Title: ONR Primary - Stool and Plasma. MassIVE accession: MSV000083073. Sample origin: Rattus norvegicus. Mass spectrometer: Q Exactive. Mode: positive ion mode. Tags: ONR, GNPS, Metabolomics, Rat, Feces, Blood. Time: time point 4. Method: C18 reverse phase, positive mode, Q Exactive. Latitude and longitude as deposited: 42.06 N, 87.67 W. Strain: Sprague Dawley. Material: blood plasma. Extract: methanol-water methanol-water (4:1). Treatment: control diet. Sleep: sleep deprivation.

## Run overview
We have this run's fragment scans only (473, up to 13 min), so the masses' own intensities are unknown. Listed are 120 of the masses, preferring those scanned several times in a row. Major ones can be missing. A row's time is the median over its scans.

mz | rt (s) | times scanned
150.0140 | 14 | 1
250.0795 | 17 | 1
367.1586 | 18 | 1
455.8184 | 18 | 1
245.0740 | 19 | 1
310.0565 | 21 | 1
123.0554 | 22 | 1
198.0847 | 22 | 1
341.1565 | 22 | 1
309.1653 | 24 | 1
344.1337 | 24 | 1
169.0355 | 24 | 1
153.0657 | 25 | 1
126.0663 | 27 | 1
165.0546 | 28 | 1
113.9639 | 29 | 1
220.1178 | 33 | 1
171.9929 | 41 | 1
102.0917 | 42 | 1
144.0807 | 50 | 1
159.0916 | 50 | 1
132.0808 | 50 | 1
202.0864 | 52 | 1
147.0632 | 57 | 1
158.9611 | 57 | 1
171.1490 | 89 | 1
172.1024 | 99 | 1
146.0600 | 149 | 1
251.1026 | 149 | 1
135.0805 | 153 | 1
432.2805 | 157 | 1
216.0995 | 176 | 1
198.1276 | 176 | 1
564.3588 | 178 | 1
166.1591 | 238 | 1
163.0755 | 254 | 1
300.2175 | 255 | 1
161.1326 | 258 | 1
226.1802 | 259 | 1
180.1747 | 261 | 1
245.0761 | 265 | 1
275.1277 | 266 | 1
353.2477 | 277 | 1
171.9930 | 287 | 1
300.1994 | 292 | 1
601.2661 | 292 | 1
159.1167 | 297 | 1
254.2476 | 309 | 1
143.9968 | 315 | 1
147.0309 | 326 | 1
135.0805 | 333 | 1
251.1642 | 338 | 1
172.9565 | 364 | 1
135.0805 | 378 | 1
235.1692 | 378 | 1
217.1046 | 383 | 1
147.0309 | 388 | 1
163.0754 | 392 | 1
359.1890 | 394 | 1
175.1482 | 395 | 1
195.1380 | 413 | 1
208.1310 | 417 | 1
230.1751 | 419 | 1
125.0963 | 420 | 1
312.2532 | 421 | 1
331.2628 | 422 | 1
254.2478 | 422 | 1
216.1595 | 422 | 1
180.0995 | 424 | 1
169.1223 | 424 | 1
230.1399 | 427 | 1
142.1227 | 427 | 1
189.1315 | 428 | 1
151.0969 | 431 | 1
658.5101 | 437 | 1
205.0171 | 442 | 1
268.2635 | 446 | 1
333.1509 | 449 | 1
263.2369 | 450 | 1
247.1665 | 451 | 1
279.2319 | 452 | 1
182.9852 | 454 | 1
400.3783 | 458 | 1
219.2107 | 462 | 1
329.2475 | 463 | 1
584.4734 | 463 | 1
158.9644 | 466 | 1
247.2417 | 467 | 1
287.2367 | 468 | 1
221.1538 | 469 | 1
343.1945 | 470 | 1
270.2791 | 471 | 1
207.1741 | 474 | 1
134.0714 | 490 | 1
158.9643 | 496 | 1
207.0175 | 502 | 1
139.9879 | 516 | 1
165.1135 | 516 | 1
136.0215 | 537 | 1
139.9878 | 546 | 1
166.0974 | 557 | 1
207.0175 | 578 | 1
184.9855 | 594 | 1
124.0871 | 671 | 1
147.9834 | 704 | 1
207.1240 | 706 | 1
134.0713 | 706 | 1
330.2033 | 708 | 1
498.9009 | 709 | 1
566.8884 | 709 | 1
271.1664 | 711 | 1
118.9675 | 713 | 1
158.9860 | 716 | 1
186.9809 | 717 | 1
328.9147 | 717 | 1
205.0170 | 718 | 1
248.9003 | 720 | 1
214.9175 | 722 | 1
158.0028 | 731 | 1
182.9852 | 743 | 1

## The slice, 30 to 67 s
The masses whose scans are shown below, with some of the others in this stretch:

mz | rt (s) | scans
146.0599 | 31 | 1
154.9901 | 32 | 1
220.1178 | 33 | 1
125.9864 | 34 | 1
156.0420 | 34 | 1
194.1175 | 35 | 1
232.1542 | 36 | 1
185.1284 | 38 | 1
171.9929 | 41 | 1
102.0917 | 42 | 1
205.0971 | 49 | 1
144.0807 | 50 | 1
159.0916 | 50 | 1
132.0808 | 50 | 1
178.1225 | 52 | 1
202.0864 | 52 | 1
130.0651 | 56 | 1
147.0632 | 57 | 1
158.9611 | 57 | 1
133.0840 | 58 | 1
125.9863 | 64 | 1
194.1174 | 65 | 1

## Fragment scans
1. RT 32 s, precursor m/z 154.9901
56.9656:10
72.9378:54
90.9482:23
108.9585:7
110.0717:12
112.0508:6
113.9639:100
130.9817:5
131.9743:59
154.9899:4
Reads as inorganic or metal-containing ion.

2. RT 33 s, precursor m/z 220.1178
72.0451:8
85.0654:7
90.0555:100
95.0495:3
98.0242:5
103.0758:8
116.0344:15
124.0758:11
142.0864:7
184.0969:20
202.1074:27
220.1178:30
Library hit: pantothenic acid; C9H17NO5; [M+H]+; CC(C)(CO)C(O)C(=O)NCCC(=O)O.
Peaks: 220.1178: C9H18NO5+ precursor | 202.1074: C9H16NO4+ | 184.0969: C9H14NO3+ | 142.0864: C7H12NO2+ | 124.0758: C7H10NO+ | 116.0344: C4H6NO3+ from *C(=O)NCCC(=O)O | 103.0758: C5H11O2+ from *C(O)C(C)(C)CO | 98.0242: C4H4NO2+ | 95.0495: C6H7O+ | 90.0555: C3H8NO2+ | 85.0654: C5H9O+ | 72.0451: C3H6NO+

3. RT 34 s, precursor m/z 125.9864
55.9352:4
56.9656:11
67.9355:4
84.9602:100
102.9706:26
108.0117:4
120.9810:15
Reads as calcium adduct ion (CaC3H4NO2+).

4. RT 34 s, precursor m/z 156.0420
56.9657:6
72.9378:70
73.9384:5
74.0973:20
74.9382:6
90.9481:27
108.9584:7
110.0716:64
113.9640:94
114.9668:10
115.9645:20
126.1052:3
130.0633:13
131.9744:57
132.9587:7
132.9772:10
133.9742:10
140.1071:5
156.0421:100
Unknown.

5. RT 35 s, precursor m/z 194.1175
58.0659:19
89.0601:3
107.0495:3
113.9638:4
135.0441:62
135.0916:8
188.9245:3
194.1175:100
Tentatively (4-carboxyphenyl)methyl-trimethylazanium, C[N+](C)(C)Cc1ccc(C(=O)O)cc1 (C11H16NO2, [M]+).
Ranked candidates for C11H16NO2 [M]+: (4-carboxyphenyl)methyl-trimethylazanium, C[N+](C)(C)Cc1ccc(C(=O)O)cc1, p=0.56 | (3-carboxyphenyl)methyl-trimethylazanium, C[N+](C)(C)Cc1cccc(C(=O)O)c1, p=0.06 | something else, p=0.38
Peaks: 194.1175: C11H16NO2+ precursor | 135.0441: C8H7O2+ | 107.0495: C7H7O+ | 58.0659: C3H8N+

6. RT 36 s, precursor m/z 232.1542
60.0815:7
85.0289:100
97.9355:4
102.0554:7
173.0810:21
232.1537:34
Fragments are those of a acylcarnitine. Mass fits CAR 4:0, C11H21NO4, as [M+H]+. The spectrum gives chain length, not branching or attachment site.
Peaks: 232.1537: C11H22NO4+ precursor | 173.0810: C8H13O4+ | 102.0554: C4H8NO2+ | 85.0289: C4H5O2+ | 60.0815: C3H10N+

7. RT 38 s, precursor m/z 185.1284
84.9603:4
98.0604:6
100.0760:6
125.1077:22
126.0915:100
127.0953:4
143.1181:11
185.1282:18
Ion formula C9H17N2O2+; adduct and structure open.
Peaks: 185.1282: C9H17N2O2+ precursor | 143.1181: C7H15N2O+ | 126.0915: C7H12NO+ | 125.1077: C7H13N2+ | 100.0760: C5H10NO+ | 98.0604: C5H8NO+

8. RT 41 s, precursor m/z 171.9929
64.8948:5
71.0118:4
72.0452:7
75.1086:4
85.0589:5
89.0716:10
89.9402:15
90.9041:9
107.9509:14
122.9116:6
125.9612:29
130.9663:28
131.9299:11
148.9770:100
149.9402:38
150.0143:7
Reads as inorganic or metal-containing ion.

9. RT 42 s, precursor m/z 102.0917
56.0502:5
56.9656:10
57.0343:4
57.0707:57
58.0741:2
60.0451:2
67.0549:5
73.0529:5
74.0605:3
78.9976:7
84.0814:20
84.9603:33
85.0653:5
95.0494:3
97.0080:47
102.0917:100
Ion formula C5H12NO+; adduct and structure open.

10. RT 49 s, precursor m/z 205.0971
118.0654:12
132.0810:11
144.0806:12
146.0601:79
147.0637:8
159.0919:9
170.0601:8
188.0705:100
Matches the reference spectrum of Tryptophan. Formula C11H12N2O2, ion [M+H]+, structure NC(Cc1c[nH]c2ccccc12)C(=O)O. Alternative with the same formula: O=C(O)CNCc1c[nH]c2ccccc12.
Peaks: 188.0705: C11H10NO2+ | 170.0601: C11H8NO+ | 159.0919: C10H11N2+ | 146.0601: C9H8NO+ | 144.0806: C10H10N+ | 132.0810: C9H10N+ | 118.0654: C8H8N+

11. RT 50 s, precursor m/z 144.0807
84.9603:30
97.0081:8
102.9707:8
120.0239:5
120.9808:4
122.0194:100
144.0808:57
Ion formula C10H10N+; adduct and structure open. May be an in-source fragment. Much of the strong signal is not assigned to this ion.

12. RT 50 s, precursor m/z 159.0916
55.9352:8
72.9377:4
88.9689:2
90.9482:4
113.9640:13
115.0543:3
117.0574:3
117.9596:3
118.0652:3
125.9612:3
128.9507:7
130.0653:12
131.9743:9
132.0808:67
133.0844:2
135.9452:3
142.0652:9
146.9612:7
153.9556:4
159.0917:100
Ion formula C10H11N2+; adduct and structure open.
Peaks: 159.0917: C10H11N2+ precursor | 142.0652: C10H8N+ | 132.0808: C9H10N+ | 130.0653: C9H8N+ | 115.0543: C9H7+

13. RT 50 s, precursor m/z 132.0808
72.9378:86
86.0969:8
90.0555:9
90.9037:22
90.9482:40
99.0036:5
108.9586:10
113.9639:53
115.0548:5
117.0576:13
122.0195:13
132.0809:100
Best ion formula, uncertain: C9H10N+. Much of the strong signal is not assigned to this ion.

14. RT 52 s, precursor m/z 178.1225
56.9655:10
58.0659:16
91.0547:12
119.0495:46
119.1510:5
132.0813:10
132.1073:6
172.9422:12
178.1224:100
Ion formula C11H16NO+; adduct and structure open.
Ranked candidates for C11H16NO [M]+: (2-formylphenyl)methyl-trimethylazanium, C[N+](C)(C)Cc1ccccc1C=O, p=0.29 | (3-formylphenyl)methyl-trimethylazanium, C[N+](C)(C)Cc1cccc(C=O)c1, p=0.12 | trimethyl(phenacyl)azanium, C[N+](C)(C)CC(=O)c1ccccc1, p=0.12 | (4-formylphenyl)methyl-trimethylazanium, C[N+](C)(C)Cc1ccc(C=O)cc1, p=0.05 | [(E)-2-(4-hydroxyphenyl)ethenyl]-trimethylazanium, C[N+](C)(C)C=Cc1ccc(O)cc1, p=0.03 | something else, p=0.39
Peaks: 178.1224: C11H16NO+ precursor | 132.0813: C9H10N+ | 119.0495: C8H7O+ | 91.0547: C7H7+ | 58.0659: C3H8N+

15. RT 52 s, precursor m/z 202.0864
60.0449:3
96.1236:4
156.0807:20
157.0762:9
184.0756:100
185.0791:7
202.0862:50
Ion C12H12NO2+; neutral C12H11NO2, RDBE 8; structure open.
Peaks: 202.0862: C12H12NO2+ precursor | 184.0756: C12H10NO+ | 156.0807: C11H10N+

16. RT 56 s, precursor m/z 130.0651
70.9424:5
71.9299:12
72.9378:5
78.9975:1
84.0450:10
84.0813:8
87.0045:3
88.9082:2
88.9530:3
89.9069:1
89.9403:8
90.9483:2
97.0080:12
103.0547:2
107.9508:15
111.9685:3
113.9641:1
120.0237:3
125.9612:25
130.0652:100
Best ion formula, uncertain: C9H8N+.

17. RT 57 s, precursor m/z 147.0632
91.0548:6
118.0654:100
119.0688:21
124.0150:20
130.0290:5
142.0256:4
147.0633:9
Unknown.

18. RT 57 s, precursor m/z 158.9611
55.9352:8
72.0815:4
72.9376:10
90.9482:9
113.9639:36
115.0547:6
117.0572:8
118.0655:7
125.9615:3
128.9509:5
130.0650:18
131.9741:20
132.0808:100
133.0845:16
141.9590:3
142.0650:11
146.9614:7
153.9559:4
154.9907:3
Reads as iron adduct ion (FeC3H5NO3+). This scan alone may not settle the call.

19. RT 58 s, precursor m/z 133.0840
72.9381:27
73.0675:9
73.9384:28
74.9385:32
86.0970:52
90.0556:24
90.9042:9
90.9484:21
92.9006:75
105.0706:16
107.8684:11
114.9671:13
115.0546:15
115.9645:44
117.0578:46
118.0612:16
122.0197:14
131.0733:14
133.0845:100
Best ion formula, uncertain: C9H10N+. What was isolated is the M+1 isotope of that ion.

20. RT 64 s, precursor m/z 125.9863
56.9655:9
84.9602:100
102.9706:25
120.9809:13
Reads as calcium adduct ion (CaC3H4NO2+).

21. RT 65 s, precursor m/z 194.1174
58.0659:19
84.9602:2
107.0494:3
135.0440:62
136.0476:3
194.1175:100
Tentatively (4-carboxyphenyl)methyl-trimethylazanium, C[N+](C)(C)Cc1ccc(C(=O)O)cc1 (C11H16NO2, [M]+).
Ranked candidates for C11H16NO2 [M]+: (4-carboxyphenyl)methyl-trimethylazanium, C[N+](C)(C)Cc1ccc(C(=O)O)cc1, p=0.58 | (3-carboxyphenyl)methyl-trimethylazanium, C[N+](C)(C)Cc1cccc(C(=O)O)c1, p=0.06 | something else, p=0.36
Peaks: 194.1175: C11H16NO2+ precursor | 135.0440: C8H7O2+ | 107.0494: C7H7O+ | 58.0659: C3H8N+

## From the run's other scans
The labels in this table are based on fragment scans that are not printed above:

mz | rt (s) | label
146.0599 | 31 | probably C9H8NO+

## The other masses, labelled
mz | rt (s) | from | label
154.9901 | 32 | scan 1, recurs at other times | probably an inorganic or metal-containing ion (perhaps background, or a peak's tail)
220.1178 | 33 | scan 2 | putatively pantothenic acid, C9H17NO5 [M+H]+
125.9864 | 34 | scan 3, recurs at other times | probably a calcium adduct ion (perhaps background, or a peak's tail)
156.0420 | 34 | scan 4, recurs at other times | unlabelled (perhaps background, or a peak's tail)
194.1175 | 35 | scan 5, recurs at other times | tentatively (4-carboxyphenyl)methyl-trimethylazanium, C11H16NO2 [M]+, usually a lab contaminant (perhaps background, or a peak's tail)
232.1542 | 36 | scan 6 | CAR 4:0, C11H21NO4 [M+H]+
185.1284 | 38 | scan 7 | C9H17N2O2+
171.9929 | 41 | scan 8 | probably an inorganic or metal-containing ion
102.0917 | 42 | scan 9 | probably C5H12NO+
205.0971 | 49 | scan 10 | putatively Tryptophan or an isomer, C11H12N2O2 [M+H]+
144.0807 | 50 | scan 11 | probably C10H10N+ (the spectrum may be mixed)
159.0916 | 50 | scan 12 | C10H11N2+
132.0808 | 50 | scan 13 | tentatively C9H10N+ (the spectrum may be mixed)
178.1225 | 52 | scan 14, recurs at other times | C11H16NO+ (perhaps background, or a peak's tail)
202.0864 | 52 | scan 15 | C12H12NO2+
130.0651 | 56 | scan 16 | tentatively C9H8N+
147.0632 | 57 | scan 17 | unlabelled
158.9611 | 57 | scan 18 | probably an iron adduct ion
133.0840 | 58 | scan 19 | perhaps an isotope peak of C9H10N+
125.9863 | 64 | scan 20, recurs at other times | probably a calcium adduct ion (perhaps background, or a peak's tail)
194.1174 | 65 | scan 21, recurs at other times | tentatively (4-carboxyphenyl)methyl-trimethylazanium, C11H16NO2 [M]+, usually a lab contaminant (perhaps background, or a peak's tail)